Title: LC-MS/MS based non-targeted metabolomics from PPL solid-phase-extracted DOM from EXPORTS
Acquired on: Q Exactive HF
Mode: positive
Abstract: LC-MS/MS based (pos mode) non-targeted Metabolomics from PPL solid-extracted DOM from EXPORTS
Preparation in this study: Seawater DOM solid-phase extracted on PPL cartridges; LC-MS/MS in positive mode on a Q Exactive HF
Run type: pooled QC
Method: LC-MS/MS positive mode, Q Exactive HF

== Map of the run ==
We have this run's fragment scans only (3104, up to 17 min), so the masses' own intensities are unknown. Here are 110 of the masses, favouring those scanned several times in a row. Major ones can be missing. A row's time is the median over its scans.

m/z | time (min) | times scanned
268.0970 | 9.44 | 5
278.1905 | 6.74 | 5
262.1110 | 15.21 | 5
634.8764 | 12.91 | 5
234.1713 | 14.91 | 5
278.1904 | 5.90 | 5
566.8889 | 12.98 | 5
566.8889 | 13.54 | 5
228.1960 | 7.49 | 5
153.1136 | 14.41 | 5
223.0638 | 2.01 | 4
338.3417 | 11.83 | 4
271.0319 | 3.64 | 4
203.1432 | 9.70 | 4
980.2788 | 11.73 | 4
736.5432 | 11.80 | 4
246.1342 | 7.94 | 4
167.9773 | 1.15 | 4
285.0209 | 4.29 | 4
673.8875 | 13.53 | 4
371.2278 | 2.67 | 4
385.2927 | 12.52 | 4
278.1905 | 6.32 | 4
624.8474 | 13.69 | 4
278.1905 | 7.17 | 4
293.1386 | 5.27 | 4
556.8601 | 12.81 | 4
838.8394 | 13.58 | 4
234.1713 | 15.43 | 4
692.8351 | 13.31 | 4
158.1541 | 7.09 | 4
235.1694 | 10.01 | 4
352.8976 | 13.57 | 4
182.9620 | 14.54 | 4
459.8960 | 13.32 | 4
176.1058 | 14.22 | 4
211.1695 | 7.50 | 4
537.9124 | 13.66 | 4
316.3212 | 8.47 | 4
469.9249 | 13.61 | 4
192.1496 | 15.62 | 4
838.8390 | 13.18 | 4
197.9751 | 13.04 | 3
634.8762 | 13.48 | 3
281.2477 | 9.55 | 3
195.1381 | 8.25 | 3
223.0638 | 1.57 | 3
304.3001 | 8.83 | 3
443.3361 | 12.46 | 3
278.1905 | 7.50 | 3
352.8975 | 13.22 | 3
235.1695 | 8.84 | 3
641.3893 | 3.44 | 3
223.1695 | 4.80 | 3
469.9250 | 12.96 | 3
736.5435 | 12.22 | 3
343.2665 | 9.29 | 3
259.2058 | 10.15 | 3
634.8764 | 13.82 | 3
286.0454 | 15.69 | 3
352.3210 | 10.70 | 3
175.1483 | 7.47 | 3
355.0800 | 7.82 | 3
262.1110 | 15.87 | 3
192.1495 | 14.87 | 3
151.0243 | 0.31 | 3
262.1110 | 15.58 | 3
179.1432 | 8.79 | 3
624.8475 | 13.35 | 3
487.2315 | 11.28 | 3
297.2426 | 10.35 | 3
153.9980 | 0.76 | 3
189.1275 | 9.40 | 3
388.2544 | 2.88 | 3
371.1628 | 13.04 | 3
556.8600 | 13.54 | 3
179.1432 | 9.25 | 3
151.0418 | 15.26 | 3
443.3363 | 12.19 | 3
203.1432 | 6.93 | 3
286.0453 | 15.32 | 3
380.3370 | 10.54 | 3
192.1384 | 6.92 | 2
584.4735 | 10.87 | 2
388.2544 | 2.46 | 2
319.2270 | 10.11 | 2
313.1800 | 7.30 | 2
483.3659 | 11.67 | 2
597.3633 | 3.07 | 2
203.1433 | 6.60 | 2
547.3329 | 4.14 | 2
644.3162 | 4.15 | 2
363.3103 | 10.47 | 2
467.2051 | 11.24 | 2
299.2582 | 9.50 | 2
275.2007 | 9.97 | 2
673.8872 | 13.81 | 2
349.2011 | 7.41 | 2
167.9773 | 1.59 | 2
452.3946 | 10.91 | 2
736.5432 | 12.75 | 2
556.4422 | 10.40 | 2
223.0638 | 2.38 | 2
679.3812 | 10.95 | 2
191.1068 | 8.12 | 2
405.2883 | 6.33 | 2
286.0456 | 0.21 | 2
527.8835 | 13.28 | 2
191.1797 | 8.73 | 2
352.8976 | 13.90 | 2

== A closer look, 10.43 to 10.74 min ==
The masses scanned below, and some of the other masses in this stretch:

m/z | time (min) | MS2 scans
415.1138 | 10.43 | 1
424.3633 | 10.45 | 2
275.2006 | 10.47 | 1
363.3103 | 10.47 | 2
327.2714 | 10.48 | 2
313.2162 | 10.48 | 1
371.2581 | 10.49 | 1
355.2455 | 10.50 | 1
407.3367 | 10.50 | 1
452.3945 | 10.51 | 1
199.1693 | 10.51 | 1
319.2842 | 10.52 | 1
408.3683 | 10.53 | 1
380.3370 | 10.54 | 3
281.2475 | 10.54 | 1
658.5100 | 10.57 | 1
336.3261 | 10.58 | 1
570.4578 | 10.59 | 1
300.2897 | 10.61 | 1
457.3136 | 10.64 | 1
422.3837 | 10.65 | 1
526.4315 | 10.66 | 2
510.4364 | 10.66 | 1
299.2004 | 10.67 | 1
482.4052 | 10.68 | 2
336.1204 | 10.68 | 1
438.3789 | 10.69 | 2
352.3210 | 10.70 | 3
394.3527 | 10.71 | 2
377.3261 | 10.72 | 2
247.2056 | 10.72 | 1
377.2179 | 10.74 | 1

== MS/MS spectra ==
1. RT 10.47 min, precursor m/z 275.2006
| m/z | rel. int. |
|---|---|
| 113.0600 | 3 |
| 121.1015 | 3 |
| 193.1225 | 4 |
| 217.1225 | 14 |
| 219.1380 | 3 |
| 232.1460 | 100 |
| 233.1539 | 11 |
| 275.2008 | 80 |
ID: Best ion formula, uncertain: C18H27O2+. Confidence 0.70.
Peak assignments: 275.2008 C18H27O2+ (precursor) | 233.1539 C15H21O2+ (C3H6 lost) | 232.1460 C15H20O2+• | 217.1225 C14H17O2+ (C4H10 lost)

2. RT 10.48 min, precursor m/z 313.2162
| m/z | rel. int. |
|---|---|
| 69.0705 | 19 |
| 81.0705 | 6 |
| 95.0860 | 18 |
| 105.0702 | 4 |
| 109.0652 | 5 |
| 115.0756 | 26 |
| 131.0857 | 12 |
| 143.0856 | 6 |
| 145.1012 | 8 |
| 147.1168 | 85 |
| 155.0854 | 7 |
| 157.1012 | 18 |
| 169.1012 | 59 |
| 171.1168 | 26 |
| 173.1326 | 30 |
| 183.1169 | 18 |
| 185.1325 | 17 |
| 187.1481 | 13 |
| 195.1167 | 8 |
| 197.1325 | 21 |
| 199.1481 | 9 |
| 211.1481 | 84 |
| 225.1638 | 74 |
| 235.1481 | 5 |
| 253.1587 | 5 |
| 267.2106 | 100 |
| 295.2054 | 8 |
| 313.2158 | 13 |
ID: Composition C21H29O2+; not identified further. Confidence 1.00.
Peak assignments: 313.2158 C21H29O2+ (precursor) | 267.2106 C20H27+ (CH2O2 lost) | 253.1587 C18H21O+ (C3H8O lost) | 235.1481 C18H19+ | 225.1638 C17H21+ (C4H8O2 lost) | 211.1481 C16H19+ | 199.1481 C15H19+ | 197.1325 C15H17+ | 195.1167 C15H15+ | 187.1481 C14H19+ | 185.1325 C14H17+ | 183.1169 C14H15+ | 173.1326 C13H17+ | 171.1168 C13H15+ | 169.1012 C13H13+ | 157.1012 C12H13+ | 155.0854 C12H11+ | 147.1168 C11H15+ | 145.1012 C11H13+ | 143.0856 C11H11+ | 131.0857 C10H11+ | 115.0756 C6H11O2+ | 109.0652 C7H9O+ | 105.0702 C8H9+ | 95.0860 C7H11+ | 81.0705 C6H9+ | 69.0705 C5H9+

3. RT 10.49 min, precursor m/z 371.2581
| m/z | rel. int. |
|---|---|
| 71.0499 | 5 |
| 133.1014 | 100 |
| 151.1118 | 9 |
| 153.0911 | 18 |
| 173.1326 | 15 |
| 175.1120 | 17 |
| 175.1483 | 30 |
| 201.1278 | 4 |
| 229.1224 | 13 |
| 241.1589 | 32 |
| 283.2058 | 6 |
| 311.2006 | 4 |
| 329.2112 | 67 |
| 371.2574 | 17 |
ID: Composition C24H35O3+; not identified further. Confidence 0.95.
Peak assignments: 371.2574 C24H35O3+ (precursor) | 329.2112 C21H29O3+ (C3H6 lost) | 283.2058 C20H27O+ (C4H8O2 lost) | 241.1589 C17H21O+ | 229.1224 C15H17O2+ | 201.1278 C14H17O+ | 175.1483 C13H19+ | 175.1120 C12H15O+ | 173.1326 C13H17+ | 153.0911 C9H13O2+ | 151.1118 C10H15O+ | 133.1014 C10H13+ | 71.0499 C4H7O+

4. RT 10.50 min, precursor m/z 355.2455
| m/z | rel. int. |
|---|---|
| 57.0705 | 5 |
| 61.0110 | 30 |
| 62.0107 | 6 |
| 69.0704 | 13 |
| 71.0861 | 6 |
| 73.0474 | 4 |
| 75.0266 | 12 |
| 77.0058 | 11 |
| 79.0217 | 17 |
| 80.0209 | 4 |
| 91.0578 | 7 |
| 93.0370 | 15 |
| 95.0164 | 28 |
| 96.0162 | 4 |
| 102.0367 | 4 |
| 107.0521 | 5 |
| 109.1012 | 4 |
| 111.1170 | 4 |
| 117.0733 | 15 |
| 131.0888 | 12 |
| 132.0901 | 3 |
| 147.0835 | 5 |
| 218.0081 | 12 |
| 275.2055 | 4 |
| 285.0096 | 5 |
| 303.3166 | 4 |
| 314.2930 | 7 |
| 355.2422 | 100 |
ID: Low-mass fragments fit 111.1170 C8H15+, 109.1012 C8H13+, 71.0861 C5H11+, 69.0704 C5H9+, 57.0705 C4H9+.

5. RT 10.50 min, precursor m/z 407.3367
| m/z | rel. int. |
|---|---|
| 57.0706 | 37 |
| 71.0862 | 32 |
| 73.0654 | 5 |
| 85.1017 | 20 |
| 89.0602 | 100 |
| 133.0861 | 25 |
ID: [M+H]+ of Laureth-5 (C22H46O6); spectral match. CCCCCCCCCCCCOCCOCCOCCOCCOCCO Chain isomers are possible. Belongs to Organic oxygen compounds / Organooxygen compounds.
Peak assignments: 85.1017 C6H13+ | 73.0654 C4H9O+ | 71.0862 C5H11+ | 57.0706 C4H9+

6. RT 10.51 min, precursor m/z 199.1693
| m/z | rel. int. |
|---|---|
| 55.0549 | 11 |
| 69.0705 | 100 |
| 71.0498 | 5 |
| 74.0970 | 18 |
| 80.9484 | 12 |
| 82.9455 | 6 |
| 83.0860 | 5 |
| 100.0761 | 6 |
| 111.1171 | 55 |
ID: Ion C12H23O2+, likely [M+H]+ of C12H22O2; structure open. Confidence 0.88.
Peak assignments: 111.1171 C8H15+ (C4H8O2 lost) | 83.0860 C6H11+ | 71.0498 C4H7O+ | 69.0705 C5H9+ | 55.0549 C4H7+

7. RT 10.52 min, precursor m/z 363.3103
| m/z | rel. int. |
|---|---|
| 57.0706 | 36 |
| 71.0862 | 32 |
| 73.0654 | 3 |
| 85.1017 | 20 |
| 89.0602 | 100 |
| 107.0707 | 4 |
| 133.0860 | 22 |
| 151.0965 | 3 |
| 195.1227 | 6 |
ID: [M+H]+, C20H42O5, CCCCCCCCCCCCOCCOCCOCCOCCO, 3,6,9,12-Tetraoxatetracosan-1-ol [level 2] Chain, branch and double-bond positions are not determined.
Peak assignments: 195.1227 C8H19O5+ | 151.0965 C6H15O4+ | 107.0707 C4H11O3+ | 85.1017 C6H13+ | 73.0654 C4H9O+ | 71.0862 C5H11+ | 57.0706 C4H9+

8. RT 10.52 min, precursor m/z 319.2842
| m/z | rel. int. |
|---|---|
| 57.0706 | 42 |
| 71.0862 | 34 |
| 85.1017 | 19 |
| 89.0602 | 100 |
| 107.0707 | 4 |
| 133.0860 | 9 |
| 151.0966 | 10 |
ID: C18H38O4, seen as [M+H]+. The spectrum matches Triethylene Glycol Monododecyl Ether, O(CCCCCCCCCCCC)CCOCCOCCO (MSI level 2). The spectrum does not place double bonds or branches.
Peak assignments: 151.0966 C6H15O4+ | 107.0707 C4H11O3+ | 85.1017 C6H13+ | 71.0862 C5H11+ | 57.0706 C4H9+

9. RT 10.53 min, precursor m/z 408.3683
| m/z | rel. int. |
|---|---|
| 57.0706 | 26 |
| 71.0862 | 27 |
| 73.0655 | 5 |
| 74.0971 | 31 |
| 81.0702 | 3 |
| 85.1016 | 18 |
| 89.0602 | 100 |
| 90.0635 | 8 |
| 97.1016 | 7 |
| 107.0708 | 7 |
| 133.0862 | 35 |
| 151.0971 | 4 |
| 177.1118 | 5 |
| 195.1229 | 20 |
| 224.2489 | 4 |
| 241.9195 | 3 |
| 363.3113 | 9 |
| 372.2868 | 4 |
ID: Composition C22H50NO5+; not identified further. Confidence 0.92.
Peak assignments: 363.3113 C20H43O5+ (C2H7N lost) | 195.1229 C8H19O5+ | 151.0971 C6H15O4+ | 107.0708 C4H11O3+ | 97.1016 C7H13+ | 85.1016 C6H13+ | 73.0655 C4H9O+ | 71.0862 C5H11+ | 57.0706 C4H9+

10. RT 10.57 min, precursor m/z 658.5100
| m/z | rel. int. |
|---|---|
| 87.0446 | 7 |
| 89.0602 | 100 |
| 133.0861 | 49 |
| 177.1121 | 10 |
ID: Ion C33H72NO11+, likely [M+NH4]+ of C33H68O11; structure open. Confidence 0.78. Class: Organooxygen compounds.
Ranked candidates for C33H68O11 [M+NH4]+: C13-Alcohol-10-ethoxylate, CCCCCCCCCCCCCOCCOCCOCCOCCOCCOCCOCCOCCOCCOCCO: 0.23 | CCCCCCCCCCCC(C)OCCOCCOCCOCCOCCOCCOCCOCCOCCOCCO: 0.20 | CC(C)CCCCCCCCCCOCCOCCOCCOCCOCCOCCOCCOCCOCCOCCO: 0.05 | other: 0.52
Peak assignments: 177.1121 C8H17O4+ | 133.0861 C6H13O3+ | 89.0602 C4H9O2+ | 87.0446 C4H7O2+

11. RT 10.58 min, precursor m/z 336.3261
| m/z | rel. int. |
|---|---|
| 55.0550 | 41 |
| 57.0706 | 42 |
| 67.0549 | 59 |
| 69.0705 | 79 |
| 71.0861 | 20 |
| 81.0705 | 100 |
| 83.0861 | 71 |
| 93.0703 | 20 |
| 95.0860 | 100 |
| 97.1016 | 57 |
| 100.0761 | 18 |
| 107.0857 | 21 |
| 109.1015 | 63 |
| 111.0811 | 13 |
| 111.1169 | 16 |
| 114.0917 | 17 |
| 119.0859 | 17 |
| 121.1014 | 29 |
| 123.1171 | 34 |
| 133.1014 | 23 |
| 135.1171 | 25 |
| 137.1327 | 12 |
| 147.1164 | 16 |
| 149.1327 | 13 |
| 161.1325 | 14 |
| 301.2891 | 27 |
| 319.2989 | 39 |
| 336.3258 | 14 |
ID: A weak lead: FA 22:2 amide, C22H41NO, [M+H]+. Confidence 0.92.
Peak assignments: 336.3258 C22H42NO+ (precursor) | 301.2891 C22H37+ (H2O + NH3 lost) | 161.1325 C12H17+ | 149.1327 C11H17+ | 147.1164 C11H15+ | 137.1327 C10H17+ | 135.1171 C10H15+ | 133.1014 C10H13+ | 123.1171 C9H15+ | 121.1014 C9H13+ | 119.0859 C9H11+ | 114.0917 C6H12NO+ | 111.1169 C8H15+ | 111.0811 C7H11O+ | 109.1015 C8H13+ | 107.0857 C8H11+ | 100.0761 C5H10NO+ | 97.1016 C7H13+ | 95.0860 C7H11+ | 93.0703 C7H9+ | 83.0861 C6H11+ | 81.0705 C6H9+ | 71.0861 C5H11+ | 69.0705 C5H9+ | 67.0549 C5H7+ | 57.0706 C4H9+ | 55.0550 C4H7+

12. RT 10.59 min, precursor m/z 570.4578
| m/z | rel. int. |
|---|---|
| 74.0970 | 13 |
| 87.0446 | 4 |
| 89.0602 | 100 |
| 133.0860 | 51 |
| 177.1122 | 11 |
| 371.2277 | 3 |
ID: Ion C29H64NO9+, likely [M+NH4]+ of C29H60O9; structure open. Confidence 0.95. Class: Organooxygen compounds.
Ranked candidates for C29H60O9 [M+NH4]+: CCCCCCCCCCCC(C)OCCOCCOCCOCCOCCOCCOCCOCCO: 0.26 | CCCCCCCCCCCCCOCCOCCOCCOCCOCCOCCOCCOCCO: 0.14 | CCCCCCCCCCC(CC)OCCOCCOCCOCCOCCOCCOCCOCCO (in silico): 0.04 | CCCCCCC(CCCCCC)OCCOCCOCCOCCOCCOCCOCCOCCO (in silico): 0.03 | other: 0.53
Peak assignments: 177.1122 C8H17O4+ | 133.0860 C6H13O3+ | 89.0602 C4H9O2+

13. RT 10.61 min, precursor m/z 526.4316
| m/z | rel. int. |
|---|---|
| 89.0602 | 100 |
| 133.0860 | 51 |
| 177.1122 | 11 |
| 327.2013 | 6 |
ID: Ion C27H60NO8+, likely [M+NH4]+ of C27H56O8; structure open. Confidence 0.98. Class: Organooxygen compounds.
Ranked candidates for C27H56O8 [M+NH4]+: CCCCCCCCCCCCCOCCOCCOCCOCCOCCOCCOCCO: 0.19 | CCCCCCCCCCCC(C)OCCOCCOCCOCCOCCOCCOCCO (in silico): 0.10 | other: 0.71

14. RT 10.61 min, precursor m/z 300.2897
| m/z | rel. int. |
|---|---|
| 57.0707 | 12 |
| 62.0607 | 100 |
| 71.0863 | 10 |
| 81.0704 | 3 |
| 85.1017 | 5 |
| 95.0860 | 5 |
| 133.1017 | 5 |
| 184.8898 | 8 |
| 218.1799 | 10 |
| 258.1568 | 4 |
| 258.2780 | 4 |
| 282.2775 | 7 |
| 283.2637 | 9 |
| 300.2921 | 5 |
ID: [M+H]+ of C18H37NO2; probably Palmitoylethanolamide, CCCCCCCCCCCCCCCC(=O)NCCO or a near isomer. Confidence 0.85. Class: Organonitrogen compounds.
Peak assignments: 300.2921 C18H38NO2+ (precursor) | 283.2637 C18H35O2+ (NH3 lost) | 133.1017 C10H13+ | 95.0860 C7H11+ | 85.1017 C6H13+ | 71.0863 C5H11+ | 62.0607 C2H8NO+ | 57.0707 C4H9+

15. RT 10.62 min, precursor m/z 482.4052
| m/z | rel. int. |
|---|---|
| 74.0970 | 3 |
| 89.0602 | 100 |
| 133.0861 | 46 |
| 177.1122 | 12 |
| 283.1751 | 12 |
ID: Ion C25H56NO7+, likely [M+NH4]+ of C25H52O7; structure open. Confidence 0.88. Class: Organooxygen compounds.
Ranked candidates for C25H52O7 [M+NH4]+: CCCCCCCCCCCCCOCCOCCOCCOCCOCCOCCO: 0.27 | CCCCCCCCCCCC(C)OCCOCCOCCOCCOCCOCCO (in silico): 0.08 | other: 0.65
Peak assignments: 283.1751 C12H27O7+

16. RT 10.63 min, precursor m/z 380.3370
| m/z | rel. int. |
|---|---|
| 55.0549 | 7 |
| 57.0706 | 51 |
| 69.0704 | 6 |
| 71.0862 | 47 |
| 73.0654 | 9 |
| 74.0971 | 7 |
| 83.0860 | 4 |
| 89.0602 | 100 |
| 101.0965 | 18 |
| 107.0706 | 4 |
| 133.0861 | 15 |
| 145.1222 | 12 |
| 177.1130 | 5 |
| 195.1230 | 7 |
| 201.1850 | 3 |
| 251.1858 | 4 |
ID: Comes out with scan 7, and the two masses fit one molecule, C20H42O5, as [M+H]+ there and [M+NH4]+ here. [M+NH4]+ of C20H42O5; probably 3,6,9,12-Tetraoxatetracosan-1-ol, CCCCCCCCCCCCOCCOCCOCCOCCO or a near isomer. Confidence 0.77. Class: Organooxygen compounds.
Peak assignments: 251.1858 C12H27O5+ | 195.1230 C8H19O5+ | 145.1222 C8H17O2+ | 101.0965 C6H13O+ | 83.0860 C6H11+ | 73.0654 C4H9O+ | 71.0862 C5H11+ | 69.0704 C5H9+ | 57.0706 C4H9+ | 55.0549 C4H7+

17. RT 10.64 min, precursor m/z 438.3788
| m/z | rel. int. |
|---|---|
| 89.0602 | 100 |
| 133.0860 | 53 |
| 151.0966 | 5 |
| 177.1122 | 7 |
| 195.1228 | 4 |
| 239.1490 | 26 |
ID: Ion C23H52NO6+, likely [M+NH4]+ of C23H48O6; structure open. Confidence 0.89. Class: Organooxygen compounds.
Ranked candidates for C23H48O6 [M+NH4]+: 2-[2-[2-[2-(2-tridecoxyethoxy)ethoxy]ethoxy]ethoxy]ethanol, CCCCCCCCCCCCCOCCOCCOCCOCCOCCO: 0.20 | CCCCCCCCCCCC(C)OCCOCCOCCOCCOCCO (in silico): 0.11 | other: 0.69
Peak assignments: 239.1490 C10H23O6+ | 151.0966 C6H15O4+

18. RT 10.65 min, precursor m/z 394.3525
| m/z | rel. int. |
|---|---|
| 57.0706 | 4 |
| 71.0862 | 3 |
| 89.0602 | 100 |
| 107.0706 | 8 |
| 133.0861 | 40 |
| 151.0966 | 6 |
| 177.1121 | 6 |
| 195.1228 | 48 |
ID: Ion C21H48NO5+, likely [M+NH4]+ of C21H44O5; structure open. Confidence 0.98. Class: Organooxygen compounds.
Ranked candidates for C21H44O5 [M+NH4]+: 2-[2-[2-(2-tridecoxyethoxy)ethoxy]ethoxy]ethanol, CCCCCCCCCCCCCOCCOCCOCCOCCO: 0.13 | 2-[2-[2-(2-tridecan-7-yloxyethoxy)ethoxy]ethoxy]ethanol, CCCCCCC(CCCCCC)OCCOCCOCCOCCO: 0.06 | CCCCCCCCCCCC(C)OCCOCCOCCOCCO (in silico): 0.04 | other: 0.77
Peak assignments: 195.1228 C8H19O5+ | 151.0966 C6H15O4+ | 107.0706 C4H11O3+

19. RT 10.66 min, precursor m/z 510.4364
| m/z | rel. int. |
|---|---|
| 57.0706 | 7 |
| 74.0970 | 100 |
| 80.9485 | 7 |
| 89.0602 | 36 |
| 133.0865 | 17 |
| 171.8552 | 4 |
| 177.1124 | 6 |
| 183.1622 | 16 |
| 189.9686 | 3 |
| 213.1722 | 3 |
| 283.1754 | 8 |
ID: Best ion formula, uncertain: C27H60NO7+. Confidence 0.76.
Peak assignments: 283.1754 C12H27O7+ | 57.0706 C4H9+

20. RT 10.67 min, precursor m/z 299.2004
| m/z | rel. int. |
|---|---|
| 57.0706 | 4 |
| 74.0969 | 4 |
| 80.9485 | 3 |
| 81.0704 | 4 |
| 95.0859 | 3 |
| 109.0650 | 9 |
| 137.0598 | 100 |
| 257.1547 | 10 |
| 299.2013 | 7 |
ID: Ion C20H27O2+, likely [M+H]+ of C20H26O2; structure open. Confidence 0.87.
Peak assignments: 299.2013 C20H27O2+ (precursor) | 257.1547 C17H21O2+ (C3H6 lost) | 137.0598 C8H9O2+ | 109.0650 C7H9O+ | 57.0706 C4H9+

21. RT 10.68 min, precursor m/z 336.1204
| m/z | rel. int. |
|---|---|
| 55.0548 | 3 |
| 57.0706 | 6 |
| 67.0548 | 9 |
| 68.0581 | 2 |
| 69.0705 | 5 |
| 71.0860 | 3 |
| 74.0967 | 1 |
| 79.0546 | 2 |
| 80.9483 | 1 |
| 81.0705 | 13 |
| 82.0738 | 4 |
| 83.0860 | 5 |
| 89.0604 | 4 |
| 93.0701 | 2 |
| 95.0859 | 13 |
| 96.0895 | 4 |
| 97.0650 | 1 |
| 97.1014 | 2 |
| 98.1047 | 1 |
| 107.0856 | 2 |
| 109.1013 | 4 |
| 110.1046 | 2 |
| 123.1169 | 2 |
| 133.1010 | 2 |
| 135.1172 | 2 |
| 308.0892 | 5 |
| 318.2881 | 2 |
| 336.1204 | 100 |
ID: Losses from the precursor: C2H4 to 308.0892. Low-mass fragments fit 135.1172 C10H15+, 123.1169 C9H15+, 109.1013 C8H13+, 107.0856 C8H11+, 97.1014 C7H13+, 97.0650 C6H9O+, 95.0859 C7H11+, 93.0701 C7H9+, 89.0604 C4H9O2+, 83.0860 C6H11+, 81.0705 C6H9+, 79.0546 C6H7+, 74.0967 C4H12N+, 71.0860 C5H11+, 69.0705 C5H9+, 67.0548 C5H7+, 55.0548 C4H7+.

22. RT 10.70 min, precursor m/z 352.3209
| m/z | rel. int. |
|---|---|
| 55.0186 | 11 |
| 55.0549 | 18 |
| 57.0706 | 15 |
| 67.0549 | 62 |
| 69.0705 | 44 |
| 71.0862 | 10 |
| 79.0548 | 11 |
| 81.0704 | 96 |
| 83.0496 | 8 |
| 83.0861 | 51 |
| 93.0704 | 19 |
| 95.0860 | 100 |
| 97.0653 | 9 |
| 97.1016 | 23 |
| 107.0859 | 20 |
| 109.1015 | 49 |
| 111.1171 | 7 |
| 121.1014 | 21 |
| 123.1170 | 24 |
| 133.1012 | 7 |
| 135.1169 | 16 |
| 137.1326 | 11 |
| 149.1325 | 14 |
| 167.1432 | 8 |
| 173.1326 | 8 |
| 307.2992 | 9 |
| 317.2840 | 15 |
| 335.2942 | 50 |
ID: A weak lead: FA 22:3, C22H38O2, [M+NH4]+. Confidence 0.50.
Peak assignments: 317.2840 C22H37O+ (H2O + NH3 lost) | 173.1326 C13H17+ | 167.1432 C11H19O+ | 149.1325 C11H17+ | 137.1326 C10H17+ | 135.1169 C10H15+ | 133.1012 C10H13+ | 123.1170 C9H15+ | 121.1014 C9H13+ | 111.1171 C8H15+ | 109.1015 C8H13+ | 107.0859 C8H11+ | 97.1016 C7H13+ | 97.0653 C6H9O+ | 95.0860 C7H11+ | 93.0704 C7H9+ | 83.0861 C6H11+ | 83.0496 C5H7O+ | 81.0704 C6H9+ | 79.0548 C6H7+ | 71.0862 C5H11+ | 69.0705 C5H9+ | 67.0549 C5H7+ | 57.0706 C4H9+ | 55.0549 C4H7+ | 55.0186 C3H3O+

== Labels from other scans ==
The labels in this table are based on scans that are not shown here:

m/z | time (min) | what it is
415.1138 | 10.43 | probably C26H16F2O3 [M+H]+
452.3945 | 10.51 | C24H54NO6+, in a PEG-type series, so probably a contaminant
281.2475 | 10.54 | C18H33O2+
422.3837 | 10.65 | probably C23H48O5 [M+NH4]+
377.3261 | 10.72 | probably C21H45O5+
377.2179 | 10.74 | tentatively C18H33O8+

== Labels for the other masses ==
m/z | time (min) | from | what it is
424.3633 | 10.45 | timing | probably [M+NH4]+ of the molecule that gives 407.3367 (putatively Laureth-5 or an isomer), usually a lab contaminant
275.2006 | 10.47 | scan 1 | tentatively C18H27O2+
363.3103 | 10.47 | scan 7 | putatively 3,6,9,12-Tetraoxatetracosan-1-ol or an isomer, C20H42O5 [M+H]+, usually a lab contaminant
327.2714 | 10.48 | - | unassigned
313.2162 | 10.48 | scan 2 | C21H29O2+
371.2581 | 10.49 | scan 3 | C24H35O3+
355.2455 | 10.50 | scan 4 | unassigned
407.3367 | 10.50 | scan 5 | putatively Laureth-5 or an isomer, C22H46O6 [M+H]+, usually a lab contaminant
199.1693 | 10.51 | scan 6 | probably C12H22O2 [M+H]+
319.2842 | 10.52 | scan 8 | putatively Triethylene Glycol Monododecyl Ether or an isomer, C18H38O4 [M+H]+, usually a lab contaminant
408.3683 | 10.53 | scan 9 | C22H50NO5+, in a PEG-type series, so probably a contaminant
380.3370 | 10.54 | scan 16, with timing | probably [M+NH4]+ of the molecule that gives 363.3103 (putatively 3,6,9,12-Tetraoxatetracosan-1-ol or an isomer), usually a lab contaminant
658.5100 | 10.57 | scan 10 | probably C33H68O11 [M+NH4]+
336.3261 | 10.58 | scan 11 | tentatively FA 22:2 amide, C22H41NO [M+H]+, usually a lab contaminant
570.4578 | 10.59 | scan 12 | probably C29H60O9 [M+NH4]+, in a PEG-type series, so probably a contaminant
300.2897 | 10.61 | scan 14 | likely Palmitoylethanolamide or an isomer, C18H37NO2 [M+H]+
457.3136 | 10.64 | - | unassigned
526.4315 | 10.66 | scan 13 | probably C27H56O8 [M+NH4]+, in a PEG-type series, so probably a contaminant
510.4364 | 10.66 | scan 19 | tentatively C27H60NO7+
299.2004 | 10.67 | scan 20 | probably C20H26O2 [M+H]+
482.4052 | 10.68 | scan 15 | probably C25H52O7 [M+NH4]+, in a PEG-type series, so probably a contaminant
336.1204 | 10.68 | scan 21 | unassigned
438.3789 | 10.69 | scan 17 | probably C23H48O6 [M+NH4]+, in a PEG-type series, so probably a contaminant
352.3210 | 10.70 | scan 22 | tentatively FA 22:3, C22H38O2 [M+NH4]+
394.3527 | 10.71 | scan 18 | probably C21H44O5 [M+NH4]+, in a PEG-type series, so probably a contaminant
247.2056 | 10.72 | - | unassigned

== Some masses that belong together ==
- At 10.47 min, 2 masses probably come from one molecule, putatively 3,6,9,12-Tetraoxatetracosan-1-ol or an isomer (C20H42O5), usually a lab contaminant: 363.3103 [M+H]+ and 380.3370 [M+NH4]+.
- At 10.50 min, 2 masses probably come from one molecule, putatively Laureth-5 or an isomer (C22H46O6), usually a lab contaminant: 407.3367 [M+H]+ and 424.3633 [M+NH4]+.